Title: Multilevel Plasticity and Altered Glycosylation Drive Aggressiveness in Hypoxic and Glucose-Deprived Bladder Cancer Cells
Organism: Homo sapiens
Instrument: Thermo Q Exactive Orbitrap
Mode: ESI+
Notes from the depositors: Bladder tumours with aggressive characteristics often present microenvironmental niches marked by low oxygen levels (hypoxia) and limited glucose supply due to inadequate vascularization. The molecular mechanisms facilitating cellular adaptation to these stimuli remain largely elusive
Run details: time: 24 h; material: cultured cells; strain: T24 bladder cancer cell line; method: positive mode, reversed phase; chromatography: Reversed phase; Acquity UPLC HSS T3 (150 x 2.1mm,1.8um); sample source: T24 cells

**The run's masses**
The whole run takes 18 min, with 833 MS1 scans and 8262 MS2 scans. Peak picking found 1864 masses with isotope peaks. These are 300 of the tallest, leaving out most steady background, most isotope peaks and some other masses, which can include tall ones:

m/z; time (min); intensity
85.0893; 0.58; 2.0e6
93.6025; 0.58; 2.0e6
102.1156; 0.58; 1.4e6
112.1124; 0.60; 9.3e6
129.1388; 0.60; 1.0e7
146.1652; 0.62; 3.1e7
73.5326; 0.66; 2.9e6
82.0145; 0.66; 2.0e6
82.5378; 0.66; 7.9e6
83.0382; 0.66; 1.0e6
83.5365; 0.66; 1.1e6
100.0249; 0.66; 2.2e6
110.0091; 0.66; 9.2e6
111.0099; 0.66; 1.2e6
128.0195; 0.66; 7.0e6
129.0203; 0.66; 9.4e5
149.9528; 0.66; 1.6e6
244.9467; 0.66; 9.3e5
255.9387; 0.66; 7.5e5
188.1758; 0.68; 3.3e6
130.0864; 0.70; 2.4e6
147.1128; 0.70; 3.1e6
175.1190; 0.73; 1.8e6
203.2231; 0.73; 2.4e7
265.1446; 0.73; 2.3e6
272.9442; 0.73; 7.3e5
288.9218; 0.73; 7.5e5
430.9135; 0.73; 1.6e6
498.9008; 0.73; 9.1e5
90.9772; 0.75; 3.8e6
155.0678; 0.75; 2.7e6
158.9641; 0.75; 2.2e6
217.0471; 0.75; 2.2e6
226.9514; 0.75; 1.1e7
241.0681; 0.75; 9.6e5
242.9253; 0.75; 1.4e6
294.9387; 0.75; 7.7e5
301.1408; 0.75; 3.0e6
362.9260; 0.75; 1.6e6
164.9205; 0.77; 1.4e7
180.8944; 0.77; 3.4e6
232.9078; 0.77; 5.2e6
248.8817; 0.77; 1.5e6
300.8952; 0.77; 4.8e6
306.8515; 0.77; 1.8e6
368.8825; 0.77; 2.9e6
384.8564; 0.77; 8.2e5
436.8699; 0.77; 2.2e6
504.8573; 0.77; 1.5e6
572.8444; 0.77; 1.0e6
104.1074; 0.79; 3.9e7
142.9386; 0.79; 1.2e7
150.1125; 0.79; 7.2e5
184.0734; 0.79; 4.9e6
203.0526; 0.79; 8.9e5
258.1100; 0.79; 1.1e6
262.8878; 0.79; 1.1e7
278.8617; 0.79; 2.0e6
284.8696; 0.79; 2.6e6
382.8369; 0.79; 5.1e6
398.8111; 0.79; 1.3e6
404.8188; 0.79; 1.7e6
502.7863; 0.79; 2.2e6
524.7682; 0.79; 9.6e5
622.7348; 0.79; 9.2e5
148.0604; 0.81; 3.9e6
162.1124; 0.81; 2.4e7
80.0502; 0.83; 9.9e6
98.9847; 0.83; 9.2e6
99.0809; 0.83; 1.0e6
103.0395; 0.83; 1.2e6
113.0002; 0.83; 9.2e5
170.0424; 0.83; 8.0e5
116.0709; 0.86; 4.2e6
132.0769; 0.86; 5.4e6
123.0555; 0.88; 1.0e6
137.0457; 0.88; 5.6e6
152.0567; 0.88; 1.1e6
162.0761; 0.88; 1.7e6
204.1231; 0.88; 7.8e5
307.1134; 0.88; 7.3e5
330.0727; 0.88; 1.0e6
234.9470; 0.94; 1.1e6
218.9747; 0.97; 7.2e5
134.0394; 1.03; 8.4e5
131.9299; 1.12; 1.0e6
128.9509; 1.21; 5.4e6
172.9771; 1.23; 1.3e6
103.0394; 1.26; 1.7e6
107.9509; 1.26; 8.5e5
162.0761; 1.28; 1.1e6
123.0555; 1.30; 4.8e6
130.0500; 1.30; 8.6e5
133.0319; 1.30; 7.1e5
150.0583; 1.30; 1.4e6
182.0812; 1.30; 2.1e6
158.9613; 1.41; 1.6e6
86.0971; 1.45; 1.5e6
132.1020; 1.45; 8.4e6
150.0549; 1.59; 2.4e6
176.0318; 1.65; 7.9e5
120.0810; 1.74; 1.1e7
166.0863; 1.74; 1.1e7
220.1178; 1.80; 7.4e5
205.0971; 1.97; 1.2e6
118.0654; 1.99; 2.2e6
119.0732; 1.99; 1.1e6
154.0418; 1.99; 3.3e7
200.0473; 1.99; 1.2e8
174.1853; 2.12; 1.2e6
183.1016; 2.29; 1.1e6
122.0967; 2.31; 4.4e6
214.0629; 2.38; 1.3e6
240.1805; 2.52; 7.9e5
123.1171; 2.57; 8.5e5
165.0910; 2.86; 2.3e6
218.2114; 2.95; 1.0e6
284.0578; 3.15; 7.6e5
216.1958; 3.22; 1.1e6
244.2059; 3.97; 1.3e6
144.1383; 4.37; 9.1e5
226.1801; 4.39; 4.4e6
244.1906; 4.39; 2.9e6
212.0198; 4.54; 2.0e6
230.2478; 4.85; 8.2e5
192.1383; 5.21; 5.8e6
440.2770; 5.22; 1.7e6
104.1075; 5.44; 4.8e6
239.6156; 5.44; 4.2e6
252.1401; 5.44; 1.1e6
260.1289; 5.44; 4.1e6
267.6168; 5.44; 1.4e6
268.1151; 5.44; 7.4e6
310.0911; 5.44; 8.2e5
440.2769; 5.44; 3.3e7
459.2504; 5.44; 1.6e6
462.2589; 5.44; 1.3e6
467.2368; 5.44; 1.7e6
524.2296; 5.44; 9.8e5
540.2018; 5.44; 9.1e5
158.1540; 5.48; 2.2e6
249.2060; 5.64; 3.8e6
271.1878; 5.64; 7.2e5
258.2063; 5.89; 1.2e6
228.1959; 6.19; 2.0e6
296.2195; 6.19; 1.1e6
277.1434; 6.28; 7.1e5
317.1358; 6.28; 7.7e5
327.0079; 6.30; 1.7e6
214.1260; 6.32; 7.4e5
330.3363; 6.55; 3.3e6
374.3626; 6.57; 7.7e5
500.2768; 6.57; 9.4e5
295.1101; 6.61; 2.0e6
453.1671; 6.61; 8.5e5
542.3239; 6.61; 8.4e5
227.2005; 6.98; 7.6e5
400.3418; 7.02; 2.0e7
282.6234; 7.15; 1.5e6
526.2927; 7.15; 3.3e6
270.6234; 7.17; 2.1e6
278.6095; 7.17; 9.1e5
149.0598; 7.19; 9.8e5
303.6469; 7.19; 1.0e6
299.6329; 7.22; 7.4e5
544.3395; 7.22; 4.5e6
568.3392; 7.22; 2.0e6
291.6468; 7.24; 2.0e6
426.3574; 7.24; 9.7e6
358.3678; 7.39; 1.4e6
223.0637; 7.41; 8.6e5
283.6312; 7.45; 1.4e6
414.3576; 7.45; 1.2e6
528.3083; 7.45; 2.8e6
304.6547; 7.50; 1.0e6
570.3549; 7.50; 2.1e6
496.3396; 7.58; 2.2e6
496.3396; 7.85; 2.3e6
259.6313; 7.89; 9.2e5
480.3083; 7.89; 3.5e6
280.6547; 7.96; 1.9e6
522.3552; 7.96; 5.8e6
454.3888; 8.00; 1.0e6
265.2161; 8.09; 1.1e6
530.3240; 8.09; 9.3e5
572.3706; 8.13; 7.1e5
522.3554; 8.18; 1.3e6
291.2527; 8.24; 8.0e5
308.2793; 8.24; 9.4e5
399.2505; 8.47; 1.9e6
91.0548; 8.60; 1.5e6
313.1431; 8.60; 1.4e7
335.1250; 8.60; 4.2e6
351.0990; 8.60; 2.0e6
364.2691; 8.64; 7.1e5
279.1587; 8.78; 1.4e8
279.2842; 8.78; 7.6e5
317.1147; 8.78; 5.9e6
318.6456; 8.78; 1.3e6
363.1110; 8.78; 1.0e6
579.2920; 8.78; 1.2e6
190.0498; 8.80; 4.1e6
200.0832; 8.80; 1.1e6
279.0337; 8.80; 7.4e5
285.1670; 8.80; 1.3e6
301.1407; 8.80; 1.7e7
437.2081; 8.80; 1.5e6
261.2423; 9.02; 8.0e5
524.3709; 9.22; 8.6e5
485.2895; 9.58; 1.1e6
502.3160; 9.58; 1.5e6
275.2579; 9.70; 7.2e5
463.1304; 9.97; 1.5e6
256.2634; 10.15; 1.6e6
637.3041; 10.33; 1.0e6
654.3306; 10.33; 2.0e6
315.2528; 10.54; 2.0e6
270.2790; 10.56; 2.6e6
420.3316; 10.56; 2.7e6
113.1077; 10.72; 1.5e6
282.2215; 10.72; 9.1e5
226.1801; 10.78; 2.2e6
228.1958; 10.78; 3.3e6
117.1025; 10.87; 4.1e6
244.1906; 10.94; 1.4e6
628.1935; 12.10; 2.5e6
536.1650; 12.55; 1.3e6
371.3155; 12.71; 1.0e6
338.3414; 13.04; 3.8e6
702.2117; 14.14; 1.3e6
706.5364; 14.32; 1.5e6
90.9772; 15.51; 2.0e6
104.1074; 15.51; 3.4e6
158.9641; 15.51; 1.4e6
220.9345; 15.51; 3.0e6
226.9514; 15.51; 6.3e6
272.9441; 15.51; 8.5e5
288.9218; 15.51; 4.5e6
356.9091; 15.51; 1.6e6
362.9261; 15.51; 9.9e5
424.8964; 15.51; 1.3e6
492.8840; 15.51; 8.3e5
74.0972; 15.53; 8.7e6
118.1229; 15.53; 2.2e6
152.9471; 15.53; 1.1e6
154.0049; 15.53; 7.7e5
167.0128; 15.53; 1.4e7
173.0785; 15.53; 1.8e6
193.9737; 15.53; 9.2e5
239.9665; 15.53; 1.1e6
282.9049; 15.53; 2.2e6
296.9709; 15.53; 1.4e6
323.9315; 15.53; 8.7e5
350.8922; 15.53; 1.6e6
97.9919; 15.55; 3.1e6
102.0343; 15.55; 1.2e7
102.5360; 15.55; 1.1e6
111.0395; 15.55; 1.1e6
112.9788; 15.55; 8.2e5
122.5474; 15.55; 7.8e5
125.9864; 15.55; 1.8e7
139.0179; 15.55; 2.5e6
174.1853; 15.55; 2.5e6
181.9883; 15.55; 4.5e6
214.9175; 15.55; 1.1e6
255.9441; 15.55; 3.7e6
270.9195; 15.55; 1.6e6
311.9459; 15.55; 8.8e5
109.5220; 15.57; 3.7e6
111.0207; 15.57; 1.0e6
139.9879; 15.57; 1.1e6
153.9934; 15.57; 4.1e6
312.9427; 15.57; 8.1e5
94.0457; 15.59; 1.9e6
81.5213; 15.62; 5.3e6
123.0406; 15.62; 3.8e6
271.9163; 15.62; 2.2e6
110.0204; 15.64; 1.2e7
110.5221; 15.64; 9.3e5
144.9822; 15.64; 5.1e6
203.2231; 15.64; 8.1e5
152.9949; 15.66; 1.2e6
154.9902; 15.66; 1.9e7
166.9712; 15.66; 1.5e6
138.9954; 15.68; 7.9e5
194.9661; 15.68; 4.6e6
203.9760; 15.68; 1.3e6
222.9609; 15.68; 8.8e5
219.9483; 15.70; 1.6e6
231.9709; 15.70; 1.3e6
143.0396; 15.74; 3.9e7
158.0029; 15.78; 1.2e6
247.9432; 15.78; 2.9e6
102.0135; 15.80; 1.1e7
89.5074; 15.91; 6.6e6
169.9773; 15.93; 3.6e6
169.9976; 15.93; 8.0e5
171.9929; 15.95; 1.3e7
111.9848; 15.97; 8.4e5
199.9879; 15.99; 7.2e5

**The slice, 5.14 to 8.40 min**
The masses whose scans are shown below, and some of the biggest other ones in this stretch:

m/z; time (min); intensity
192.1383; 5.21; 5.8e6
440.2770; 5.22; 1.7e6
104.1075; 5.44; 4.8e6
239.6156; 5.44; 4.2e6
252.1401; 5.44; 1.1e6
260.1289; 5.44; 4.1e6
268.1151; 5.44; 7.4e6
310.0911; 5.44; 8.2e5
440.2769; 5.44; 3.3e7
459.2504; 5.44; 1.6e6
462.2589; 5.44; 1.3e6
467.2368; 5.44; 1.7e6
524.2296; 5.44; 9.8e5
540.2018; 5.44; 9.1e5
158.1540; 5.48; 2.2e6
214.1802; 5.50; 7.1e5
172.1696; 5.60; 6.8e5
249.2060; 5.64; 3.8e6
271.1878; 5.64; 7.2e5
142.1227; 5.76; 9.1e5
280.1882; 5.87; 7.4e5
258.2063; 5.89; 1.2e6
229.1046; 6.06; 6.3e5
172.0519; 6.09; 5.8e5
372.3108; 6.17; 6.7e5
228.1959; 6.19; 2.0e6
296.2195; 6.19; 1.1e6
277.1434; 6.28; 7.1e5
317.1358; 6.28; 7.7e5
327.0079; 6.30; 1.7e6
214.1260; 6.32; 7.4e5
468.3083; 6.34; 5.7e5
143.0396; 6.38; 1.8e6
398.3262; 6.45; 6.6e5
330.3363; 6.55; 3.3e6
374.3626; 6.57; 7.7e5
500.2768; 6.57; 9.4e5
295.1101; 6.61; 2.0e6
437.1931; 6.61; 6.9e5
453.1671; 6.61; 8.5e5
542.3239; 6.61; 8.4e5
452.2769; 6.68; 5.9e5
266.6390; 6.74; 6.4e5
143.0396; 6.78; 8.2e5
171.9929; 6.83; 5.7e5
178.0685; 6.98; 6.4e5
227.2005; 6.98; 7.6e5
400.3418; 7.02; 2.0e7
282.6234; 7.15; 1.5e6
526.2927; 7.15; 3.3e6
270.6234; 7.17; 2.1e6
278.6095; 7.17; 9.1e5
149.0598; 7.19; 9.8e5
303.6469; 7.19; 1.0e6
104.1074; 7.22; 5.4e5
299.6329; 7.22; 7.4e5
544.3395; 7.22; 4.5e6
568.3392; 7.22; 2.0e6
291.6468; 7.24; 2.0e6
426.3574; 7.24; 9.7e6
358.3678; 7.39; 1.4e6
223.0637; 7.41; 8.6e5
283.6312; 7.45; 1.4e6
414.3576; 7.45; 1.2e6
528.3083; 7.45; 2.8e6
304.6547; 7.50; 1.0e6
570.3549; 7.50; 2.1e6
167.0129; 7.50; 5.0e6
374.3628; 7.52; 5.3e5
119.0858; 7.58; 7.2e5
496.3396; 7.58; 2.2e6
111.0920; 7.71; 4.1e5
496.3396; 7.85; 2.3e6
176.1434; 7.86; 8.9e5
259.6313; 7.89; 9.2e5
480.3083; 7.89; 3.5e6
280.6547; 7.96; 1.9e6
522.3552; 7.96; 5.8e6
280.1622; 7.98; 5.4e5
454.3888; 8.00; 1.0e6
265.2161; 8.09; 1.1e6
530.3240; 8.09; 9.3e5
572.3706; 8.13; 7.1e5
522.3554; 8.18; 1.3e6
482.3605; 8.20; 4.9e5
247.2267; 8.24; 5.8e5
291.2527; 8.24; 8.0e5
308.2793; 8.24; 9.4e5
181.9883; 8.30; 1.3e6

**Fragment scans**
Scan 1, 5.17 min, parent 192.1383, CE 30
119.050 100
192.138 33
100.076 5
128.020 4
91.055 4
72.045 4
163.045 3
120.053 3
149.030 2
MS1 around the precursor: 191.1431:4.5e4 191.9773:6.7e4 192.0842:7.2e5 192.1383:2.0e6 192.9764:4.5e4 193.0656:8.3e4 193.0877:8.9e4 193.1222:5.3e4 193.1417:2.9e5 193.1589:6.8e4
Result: Composition C12H18NO+; not identified further. (p = 1.00) Likely class: Benzene and substituted derivatives.

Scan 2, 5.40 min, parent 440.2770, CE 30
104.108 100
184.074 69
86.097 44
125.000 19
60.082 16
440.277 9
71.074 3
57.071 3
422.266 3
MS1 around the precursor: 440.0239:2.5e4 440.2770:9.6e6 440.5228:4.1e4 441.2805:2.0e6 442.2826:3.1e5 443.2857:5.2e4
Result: LPC 12:0, C20H42NO7P, [M+H]+; lysophosphatidylcholine by its class-specific fragments. The spectrum gives chain length, not branching or attachment site.

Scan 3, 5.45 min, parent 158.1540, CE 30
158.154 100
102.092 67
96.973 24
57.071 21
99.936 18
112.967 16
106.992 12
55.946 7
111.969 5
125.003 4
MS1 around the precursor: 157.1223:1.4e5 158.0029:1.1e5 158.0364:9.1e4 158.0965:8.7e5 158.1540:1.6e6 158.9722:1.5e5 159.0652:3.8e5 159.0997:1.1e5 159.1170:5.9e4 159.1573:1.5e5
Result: Composition C9H20NO+; not identified further. (p = 0.92).
Candidates for C9H19NO [M+H]+, with the chance of each: N,N-dibutylformamide, CCCCN(C=O)CCCC: 0.29 | N-tert-butyl-2,2-dimethylpropanamide, CC(C)(C)NC(=O)C(C)(C)C: 0.08 | none of these: 0.63

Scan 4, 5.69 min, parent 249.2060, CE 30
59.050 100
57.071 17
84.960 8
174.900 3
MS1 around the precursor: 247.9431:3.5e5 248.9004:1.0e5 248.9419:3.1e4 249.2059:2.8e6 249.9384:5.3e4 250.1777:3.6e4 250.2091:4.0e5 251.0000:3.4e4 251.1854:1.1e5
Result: Composition C13H29O4+; not identified further. (p = 0.98)

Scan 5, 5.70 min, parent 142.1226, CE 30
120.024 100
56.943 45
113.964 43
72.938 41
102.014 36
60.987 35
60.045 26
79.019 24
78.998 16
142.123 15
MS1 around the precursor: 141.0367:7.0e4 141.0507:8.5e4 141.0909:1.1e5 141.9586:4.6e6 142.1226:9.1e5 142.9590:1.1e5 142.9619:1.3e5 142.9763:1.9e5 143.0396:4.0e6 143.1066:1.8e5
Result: By mass alone: 60.045 C2H6NO+. The spectrum may be mixed.

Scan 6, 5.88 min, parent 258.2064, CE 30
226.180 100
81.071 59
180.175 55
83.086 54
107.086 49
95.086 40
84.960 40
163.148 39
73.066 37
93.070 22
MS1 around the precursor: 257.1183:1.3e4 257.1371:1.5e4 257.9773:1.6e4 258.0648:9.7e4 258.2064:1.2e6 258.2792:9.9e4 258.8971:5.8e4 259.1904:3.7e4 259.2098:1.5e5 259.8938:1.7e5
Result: Precursor loses CH4O to 226.180. C14H28NO3+; most likely C14H27NO3 as [M+H]+. No structure assigned. (p = 0.95)

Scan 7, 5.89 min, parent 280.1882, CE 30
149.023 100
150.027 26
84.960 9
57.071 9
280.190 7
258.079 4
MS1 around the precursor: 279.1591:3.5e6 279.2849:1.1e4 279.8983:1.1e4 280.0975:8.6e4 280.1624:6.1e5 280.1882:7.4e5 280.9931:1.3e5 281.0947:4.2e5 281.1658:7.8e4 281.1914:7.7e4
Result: Elutes with scan 6, and together they fit one molecule, C14H27NO3, as [M+H]+ there and [M+Na]+ here. That would make the ion C14H27NNaO3+.

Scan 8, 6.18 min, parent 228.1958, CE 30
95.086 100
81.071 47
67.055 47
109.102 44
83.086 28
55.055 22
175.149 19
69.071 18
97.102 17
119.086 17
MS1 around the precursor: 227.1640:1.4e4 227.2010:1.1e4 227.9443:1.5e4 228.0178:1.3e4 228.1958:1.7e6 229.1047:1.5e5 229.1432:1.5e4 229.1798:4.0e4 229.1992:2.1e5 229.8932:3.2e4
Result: Composition C13H26NO2+; not identified further. (p = 1.00)

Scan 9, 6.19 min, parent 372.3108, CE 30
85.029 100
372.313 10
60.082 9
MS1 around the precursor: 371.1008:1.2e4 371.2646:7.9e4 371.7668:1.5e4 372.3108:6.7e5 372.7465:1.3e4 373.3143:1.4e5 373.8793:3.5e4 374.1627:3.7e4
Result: Composition C21H42NO4+; not identified further. (p = 0.97)

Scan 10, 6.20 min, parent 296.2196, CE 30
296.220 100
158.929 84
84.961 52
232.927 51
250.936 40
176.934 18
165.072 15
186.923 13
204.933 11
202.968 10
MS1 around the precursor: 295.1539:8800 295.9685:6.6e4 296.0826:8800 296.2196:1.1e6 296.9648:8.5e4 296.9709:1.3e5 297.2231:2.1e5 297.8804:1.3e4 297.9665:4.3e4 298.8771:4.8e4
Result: Reads as inorganic or metal-containing ion. (p = 0.80)

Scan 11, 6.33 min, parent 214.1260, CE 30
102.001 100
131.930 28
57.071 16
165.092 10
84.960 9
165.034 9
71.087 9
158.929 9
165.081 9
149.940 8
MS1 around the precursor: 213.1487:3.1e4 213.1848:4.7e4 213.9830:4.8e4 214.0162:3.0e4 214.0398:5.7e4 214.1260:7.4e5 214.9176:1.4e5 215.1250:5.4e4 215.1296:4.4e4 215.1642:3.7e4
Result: Octhilinone, CCCCCCCCn1sccc1=O; C11H19NOS, [M+H]+. No standard was run. This scan alone may not settle the call. (p = 0.90).
Candidates for C11H19NOS [M+H]+, with the chance of each: Octhilinone, CCCCCCCCn1sccc1=O: 0.90 | none of these: 0.10

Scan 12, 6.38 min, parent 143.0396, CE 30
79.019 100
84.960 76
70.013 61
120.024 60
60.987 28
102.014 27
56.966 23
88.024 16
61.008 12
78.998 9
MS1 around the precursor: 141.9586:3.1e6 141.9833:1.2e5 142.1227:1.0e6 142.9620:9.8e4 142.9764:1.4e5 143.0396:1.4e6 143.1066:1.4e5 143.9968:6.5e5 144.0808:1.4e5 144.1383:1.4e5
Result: Unknown.

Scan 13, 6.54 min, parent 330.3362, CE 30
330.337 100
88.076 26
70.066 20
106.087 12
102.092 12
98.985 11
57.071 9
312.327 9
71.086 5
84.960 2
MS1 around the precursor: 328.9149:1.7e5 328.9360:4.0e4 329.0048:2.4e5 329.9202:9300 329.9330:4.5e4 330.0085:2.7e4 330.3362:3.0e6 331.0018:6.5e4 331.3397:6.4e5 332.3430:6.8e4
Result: Composition C20H44NO2+; not identified further. (p = 1.00)

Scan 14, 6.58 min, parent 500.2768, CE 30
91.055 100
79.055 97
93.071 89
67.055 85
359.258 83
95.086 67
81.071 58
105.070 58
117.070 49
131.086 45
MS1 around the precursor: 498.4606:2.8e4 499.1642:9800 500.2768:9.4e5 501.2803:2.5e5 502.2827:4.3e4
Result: LPE 20:5, C25H42NO7P, [M+H]+; lysophosphatidylethanolamine by its class-specific fragments. Double-bond position and branching are not determined.

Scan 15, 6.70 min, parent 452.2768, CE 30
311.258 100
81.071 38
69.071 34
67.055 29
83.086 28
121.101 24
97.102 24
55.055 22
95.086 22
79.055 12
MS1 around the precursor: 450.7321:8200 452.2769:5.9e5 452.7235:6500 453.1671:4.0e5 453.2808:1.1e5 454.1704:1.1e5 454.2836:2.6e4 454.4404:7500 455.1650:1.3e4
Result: [M+H]+ of LPE 16:1, C21H42NO7P (rule-based lipid annotation). The chain is known only by its carbons and double bonds.

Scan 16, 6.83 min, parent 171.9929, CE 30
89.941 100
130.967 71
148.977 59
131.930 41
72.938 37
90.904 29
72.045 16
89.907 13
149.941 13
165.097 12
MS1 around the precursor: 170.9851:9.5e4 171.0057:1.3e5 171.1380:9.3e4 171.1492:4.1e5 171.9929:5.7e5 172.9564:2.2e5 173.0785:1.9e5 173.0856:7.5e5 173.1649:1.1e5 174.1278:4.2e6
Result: Reads as inorganic or metal-containing ion. (p = 0.80)

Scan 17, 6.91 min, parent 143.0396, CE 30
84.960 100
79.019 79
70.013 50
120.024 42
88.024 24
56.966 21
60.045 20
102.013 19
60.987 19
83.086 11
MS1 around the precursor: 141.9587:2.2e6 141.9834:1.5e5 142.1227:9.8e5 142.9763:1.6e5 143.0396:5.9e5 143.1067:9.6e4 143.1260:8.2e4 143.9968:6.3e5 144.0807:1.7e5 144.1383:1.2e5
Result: No annotation.

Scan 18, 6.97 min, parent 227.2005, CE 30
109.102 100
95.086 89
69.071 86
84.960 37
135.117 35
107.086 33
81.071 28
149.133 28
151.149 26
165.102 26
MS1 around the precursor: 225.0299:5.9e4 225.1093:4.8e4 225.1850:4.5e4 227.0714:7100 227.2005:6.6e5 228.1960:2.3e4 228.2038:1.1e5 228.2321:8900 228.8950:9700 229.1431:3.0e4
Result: C14H27O2+; most likely C14H26O2 as [M+H]+. No structure assigned. (p = 0.92)

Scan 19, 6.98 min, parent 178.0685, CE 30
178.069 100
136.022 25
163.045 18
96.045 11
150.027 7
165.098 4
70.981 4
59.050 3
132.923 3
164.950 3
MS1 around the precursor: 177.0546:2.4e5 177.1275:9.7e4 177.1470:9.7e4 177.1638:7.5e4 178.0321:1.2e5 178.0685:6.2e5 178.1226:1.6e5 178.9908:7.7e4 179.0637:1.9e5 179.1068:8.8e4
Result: Composition C10H12NS+; not identified further. (p = 0.99)

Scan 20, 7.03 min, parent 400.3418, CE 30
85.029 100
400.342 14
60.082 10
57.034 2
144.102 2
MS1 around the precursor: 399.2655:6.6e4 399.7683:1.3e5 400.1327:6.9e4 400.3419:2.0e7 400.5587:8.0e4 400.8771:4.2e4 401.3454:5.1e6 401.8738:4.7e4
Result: Composition C23H46NO4+; not identified further. (p = 1.00) Likely class: Fatty Acyls.

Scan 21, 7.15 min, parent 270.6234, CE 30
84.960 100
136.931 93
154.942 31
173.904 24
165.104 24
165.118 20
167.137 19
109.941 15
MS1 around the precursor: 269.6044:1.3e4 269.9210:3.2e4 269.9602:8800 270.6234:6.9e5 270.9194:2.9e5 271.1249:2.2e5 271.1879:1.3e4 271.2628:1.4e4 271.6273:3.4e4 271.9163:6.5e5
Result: Reads as multiply charged ion. Another ion of the same compound would help confirm this. (p = 0.90)

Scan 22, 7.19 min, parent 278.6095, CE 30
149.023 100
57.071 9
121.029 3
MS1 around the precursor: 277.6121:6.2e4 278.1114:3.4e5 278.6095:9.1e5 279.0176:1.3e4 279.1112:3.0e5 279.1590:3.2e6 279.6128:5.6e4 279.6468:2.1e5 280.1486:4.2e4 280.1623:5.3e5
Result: Reads as multiply charged ion. Another ion of the same compound would help confirm this. (p = 0.90) The spectrum may be mixed.

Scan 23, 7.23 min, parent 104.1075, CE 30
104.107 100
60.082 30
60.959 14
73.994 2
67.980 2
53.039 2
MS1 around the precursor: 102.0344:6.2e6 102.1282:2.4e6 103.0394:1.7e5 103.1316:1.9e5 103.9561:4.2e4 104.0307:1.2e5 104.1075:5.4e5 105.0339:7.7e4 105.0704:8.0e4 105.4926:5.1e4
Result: By mass alone: 60.082 C3H10N+.

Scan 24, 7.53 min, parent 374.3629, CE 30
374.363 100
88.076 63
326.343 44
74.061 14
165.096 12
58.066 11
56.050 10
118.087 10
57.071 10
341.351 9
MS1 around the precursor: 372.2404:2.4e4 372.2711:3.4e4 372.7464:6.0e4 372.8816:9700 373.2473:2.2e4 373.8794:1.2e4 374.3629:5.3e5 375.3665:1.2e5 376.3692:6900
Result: Tentatively N,N-bis(2-hydroxyethyl)octadecan-1-amine oxide, CCCCCCCCCCCCCCCCCC[N+]([O-])(CCO)CCO or a related isomer (C22H47NO3, [M+H]+). (p = 0.56) Likely class: Organonitrogen compounds.

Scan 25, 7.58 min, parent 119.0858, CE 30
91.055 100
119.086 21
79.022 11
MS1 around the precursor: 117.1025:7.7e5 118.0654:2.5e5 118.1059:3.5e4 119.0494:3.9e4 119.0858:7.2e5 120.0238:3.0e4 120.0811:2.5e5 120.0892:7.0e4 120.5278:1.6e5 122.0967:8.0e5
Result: Precursor loses C2H4 to 91.055. Best ion formula, uncertain: C9H11+. (p = 0.87)

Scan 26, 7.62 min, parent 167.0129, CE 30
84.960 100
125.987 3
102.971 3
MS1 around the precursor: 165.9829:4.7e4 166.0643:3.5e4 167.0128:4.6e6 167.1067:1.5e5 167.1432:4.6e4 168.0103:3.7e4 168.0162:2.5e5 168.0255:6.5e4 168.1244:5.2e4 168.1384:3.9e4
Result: Reads as inorganic or metal-containing ion. (p = 0.80)

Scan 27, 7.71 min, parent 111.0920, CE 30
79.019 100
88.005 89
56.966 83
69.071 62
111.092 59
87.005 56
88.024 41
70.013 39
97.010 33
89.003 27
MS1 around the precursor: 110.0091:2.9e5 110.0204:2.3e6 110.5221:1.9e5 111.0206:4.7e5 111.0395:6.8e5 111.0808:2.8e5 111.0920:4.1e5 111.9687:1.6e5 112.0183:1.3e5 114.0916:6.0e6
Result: Best ion formula, uncertain: C6H11N2+. Some main peaks are unassigned, so the spectrum may be mixed. The spectrum may be mixed.

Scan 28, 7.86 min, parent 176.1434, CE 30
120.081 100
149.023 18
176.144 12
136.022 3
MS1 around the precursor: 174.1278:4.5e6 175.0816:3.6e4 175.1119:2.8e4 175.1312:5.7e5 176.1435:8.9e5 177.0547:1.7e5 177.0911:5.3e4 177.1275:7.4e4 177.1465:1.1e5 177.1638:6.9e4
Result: Precursor loses C4H8 to 120.081. Composition C12H18N+; not identified further. This scan alone may not settle the call. (p = 0.98)

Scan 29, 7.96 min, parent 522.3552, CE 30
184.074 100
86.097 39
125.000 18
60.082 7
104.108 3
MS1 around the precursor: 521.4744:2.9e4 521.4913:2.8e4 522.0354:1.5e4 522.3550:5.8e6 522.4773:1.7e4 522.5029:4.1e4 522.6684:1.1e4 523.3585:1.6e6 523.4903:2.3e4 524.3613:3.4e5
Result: lysophosphatidylcholine; LPC 18:1; C26H52NO7P; [M+H]+. Double-bond position and branching are not determined.

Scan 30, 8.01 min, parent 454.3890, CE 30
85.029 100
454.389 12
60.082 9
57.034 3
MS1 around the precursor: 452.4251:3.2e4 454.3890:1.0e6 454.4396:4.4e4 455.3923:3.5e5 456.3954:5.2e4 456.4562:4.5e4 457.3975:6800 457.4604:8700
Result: Composition C27H52NO4+; not identified further. (p = 1.00) Likely class: Fatty Acyls.

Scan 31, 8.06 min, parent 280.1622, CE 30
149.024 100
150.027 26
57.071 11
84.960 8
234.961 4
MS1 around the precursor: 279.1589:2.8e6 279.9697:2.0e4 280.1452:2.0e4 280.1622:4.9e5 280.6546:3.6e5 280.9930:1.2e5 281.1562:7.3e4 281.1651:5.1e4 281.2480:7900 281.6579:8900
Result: Tentatively Dibutyl phthalate, CCCCOC(=O)c1ccccc1C(=O)OCCCC or a related isomer (C16H22O4, [M+H]+). (p = 0.63) Likely class: Benzene and substituted derivatives. What was isolated is the M+1 isotope of that ion.

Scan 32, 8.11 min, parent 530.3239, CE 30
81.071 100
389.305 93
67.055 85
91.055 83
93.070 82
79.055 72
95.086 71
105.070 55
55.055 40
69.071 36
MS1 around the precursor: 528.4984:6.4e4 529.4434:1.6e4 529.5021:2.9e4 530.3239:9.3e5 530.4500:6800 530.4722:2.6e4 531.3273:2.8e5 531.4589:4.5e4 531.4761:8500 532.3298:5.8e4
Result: lysophosphatidylethanolamine; LPE 22:4; C27H48NO7P; [M+H]+. The chain is known only by its carbons and double bonds.

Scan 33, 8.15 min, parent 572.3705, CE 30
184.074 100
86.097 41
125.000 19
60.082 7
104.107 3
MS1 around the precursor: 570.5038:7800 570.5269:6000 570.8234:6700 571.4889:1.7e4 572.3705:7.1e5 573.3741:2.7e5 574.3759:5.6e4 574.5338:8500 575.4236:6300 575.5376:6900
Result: Lipid: LPC 22:4 (C30H54NO7P, [M+H]+). The chain is known only by its carbons and double bonds.

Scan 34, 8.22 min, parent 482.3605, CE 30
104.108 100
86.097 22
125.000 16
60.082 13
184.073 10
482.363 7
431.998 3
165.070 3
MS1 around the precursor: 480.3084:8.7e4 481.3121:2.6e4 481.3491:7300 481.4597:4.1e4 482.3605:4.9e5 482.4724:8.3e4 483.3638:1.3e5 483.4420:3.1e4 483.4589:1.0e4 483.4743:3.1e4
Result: [M+H]+ of LPC O-16:0, C24H52NO6P; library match, given at the level the spectrum supports.

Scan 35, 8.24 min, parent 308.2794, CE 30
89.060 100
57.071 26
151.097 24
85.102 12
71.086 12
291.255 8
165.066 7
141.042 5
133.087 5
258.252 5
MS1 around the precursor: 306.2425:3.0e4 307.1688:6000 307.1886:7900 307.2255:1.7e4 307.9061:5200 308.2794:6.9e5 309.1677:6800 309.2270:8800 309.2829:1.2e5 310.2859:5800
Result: C16H38NO4+; most likely C16H34O4 as [M+NH4]+. No structure assigned. (p = 0.95).
Candidates for C16H34O4 [M+NH4]+, with the chance of each: 2-[2-(2-decoxyethoxy)ethoxy]ethanol, CCCCCCCCCCOCCOCCOCCO: 0.49 | 2-[2-[2-(8-methylnonoxy)ethoxy]ethoxy]ethanol, CC(C)CCCCCCCOCCOCCOCCO: 0.14 | 2-[2-[2-(3-methylnonoxy)ethoxy]ethoxy]ethanol, CCCCCCC(C)CCOCCOCCOCCO: 0.06 | 2-[2-[2-(7-methylnonoxy)ethoxy]ethoxy]ethanol, CCC(C)CCCCCCOCCOCCOCCO: 0.04 | none of these: 0.27

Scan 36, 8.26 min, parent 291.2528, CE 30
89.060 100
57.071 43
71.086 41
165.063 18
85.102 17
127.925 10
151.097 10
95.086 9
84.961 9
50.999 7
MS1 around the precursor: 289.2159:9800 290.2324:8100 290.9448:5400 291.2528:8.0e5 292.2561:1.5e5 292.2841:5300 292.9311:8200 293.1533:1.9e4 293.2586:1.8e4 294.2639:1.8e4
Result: Elutes with scan 35, and together they fit one molecule, C16H34O4, as [M+NH4]+ there and [M+H]+ here. Likely 2-[2-(2-decoxyethoxy)ethoxy]ethanol, CCCCCCCCCCOCCOCCOCCO or a close isomer (C16H34O4, [M+H]+). (p = 0.71)

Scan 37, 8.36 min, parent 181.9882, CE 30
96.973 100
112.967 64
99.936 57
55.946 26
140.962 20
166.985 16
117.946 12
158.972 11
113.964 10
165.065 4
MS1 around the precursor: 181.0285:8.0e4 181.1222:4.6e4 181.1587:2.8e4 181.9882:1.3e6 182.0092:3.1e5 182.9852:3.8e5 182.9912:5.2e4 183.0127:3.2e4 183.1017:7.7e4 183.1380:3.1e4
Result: Reads as inorganic or metal-containing ion. (p = 0.80)

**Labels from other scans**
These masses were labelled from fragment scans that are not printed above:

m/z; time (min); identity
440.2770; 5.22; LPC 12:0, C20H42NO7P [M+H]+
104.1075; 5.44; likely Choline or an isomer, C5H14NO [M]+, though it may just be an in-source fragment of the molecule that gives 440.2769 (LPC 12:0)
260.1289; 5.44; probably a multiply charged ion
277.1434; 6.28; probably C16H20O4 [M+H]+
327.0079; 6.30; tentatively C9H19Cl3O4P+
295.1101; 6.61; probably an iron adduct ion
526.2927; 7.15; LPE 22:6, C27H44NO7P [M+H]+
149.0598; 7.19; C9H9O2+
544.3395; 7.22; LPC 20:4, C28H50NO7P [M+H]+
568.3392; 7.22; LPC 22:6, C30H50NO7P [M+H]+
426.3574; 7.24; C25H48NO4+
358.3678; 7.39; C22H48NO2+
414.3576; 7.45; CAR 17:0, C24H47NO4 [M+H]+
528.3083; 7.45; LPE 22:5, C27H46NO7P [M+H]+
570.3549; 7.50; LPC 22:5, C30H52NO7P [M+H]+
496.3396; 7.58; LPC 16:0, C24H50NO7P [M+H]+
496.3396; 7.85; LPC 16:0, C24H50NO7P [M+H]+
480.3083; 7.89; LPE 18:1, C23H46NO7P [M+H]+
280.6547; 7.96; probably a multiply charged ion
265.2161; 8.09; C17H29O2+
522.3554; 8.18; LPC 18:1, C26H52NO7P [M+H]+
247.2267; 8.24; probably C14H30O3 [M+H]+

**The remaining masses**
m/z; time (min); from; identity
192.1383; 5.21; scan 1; C12H18NO+
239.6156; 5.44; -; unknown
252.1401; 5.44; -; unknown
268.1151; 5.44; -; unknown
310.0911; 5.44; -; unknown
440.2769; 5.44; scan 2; LPC 12:0, C20H42NO7P [M+H]+
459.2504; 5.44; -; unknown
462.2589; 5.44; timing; probably [M+Na]+ of the molecule that gives 440.2769 (LPC 12:0)
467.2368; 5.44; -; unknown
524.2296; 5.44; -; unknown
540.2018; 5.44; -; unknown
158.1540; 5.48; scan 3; C9H20NO+
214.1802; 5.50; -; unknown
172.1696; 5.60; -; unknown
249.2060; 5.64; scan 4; C13H29O4+
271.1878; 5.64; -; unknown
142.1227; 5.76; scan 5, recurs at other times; unknown (perhaps background, or a peak's tail)
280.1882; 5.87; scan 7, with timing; probably [M+Na]+ of the molecule that gives 258.2063 (C14H27NO3)
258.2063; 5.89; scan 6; probably C14H27NO3 [M+H]+
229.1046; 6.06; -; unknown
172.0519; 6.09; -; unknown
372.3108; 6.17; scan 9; C21H42NO4+
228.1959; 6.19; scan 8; C13H26NO2+
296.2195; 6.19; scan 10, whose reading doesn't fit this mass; unknown
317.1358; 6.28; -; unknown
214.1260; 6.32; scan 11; likely Octhilinone, C11H19NOS [M+H]+, usually a lab contaminant
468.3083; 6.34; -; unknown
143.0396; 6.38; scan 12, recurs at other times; unknown (perhaps background, or a peak's tail)
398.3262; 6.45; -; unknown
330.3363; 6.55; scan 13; C20H44NO2+
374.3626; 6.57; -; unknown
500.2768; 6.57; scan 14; LPE 20:5, C25H42NO7P [M+H]+
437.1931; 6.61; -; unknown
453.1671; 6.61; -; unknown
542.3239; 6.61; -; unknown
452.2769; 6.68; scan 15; LPE 16:1, C21H42NO7P [M+H]+
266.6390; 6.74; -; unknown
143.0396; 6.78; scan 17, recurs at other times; unknown (perhaps background, or a peak's tail)
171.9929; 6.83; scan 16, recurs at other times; probably an inorganic or metal-containing ion (perhaps background, or a peak's tail)
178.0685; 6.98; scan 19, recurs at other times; C10H12NS+ (perhaps background, or a peak's tail)
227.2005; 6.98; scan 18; probably C14H26O2 [M+H]+
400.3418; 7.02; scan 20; C23H46NO4+
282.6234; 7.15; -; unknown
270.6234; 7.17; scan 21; probably a multiply charged ion
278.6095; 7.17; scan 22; probably a multiply charged ion
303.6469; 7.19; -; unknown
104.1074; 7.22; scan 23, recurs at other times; unknown (perhaps background, or a peak's tail)
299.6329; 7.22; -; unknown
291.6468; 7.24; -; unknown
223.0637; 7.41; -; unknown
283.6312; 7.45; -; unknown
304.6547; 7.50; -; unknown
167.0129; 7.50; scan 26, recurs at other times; probably an inorganic or metal-containing ion (perhaps background, or a peak's tail)
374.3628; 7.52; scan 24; tentatively N,N-bis(2-hydroxyethyl)octadecan-1-amine oxide or an isomer, C22H47NO3 [M+H]+, usually a lab contaminant
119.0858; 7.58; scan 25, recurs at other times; tentatively C9H11+ (perhaps background, or a peak's tail)
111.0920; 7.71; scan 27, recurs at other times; tentatively C6H11N2+ (the spectrum may be mixed) (perhaps background, or a peak's tail)
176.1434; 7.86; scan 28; probably C12H18N+
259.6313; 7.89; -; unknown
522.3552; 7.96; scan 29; LPC 18:1, C26H52NO7P [M+H]+
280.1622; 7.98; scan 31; perhaps an isotope peak of C16H23O4+
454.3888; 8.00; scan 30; C27H52NO4+
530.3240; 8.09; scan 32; LPE 22:4, C27H48NO7P [M+H]+
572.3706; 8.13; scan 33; LPC 22:4, C30H54NO7P [M+H]+
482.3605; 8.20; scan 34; putatively LPC O-16:0, C24H52NO6P [M+H]+
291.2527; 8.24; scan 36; likely 2-[2-(2-decoxyethoxy)ethoxy]ethanol or an isomer, C16H34O4 [M+H]+, usually a lab contaminant
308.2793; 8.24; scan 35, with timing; probably [M+NH4]+ of the molecule that gives 291.2527 (likely 2-[2-(2-decoxyethoxy)ethoxy]ethanol or an isomer), usually a lab contaminant
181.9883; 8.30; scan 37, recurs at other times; probably an inorganic or metal-containing ion (perhaps background, or a peak's tail)

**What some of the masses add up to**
- At 5.44 min, 2 masses probably come from one molecule, LPC 12:0 (C20H42NO7P): 440.2769 [M+H]+ and 462.2589 [M+Na]+.
- At 5.89 min, 2 masses probably come from one molecule, C14H27NO3: 258.2063 [M+H]+ and 280.1882 [M+Na]+.
- At 8.24 min, 2 masses probably come from one molecule, likely 2-[2-(2-decoxyethoxy)ethoxy]ethanol or an isomer (C16H34O4), usually a lab contaminant: 291.2527 [M+H]+ and 308.2793 [M+NH4]+.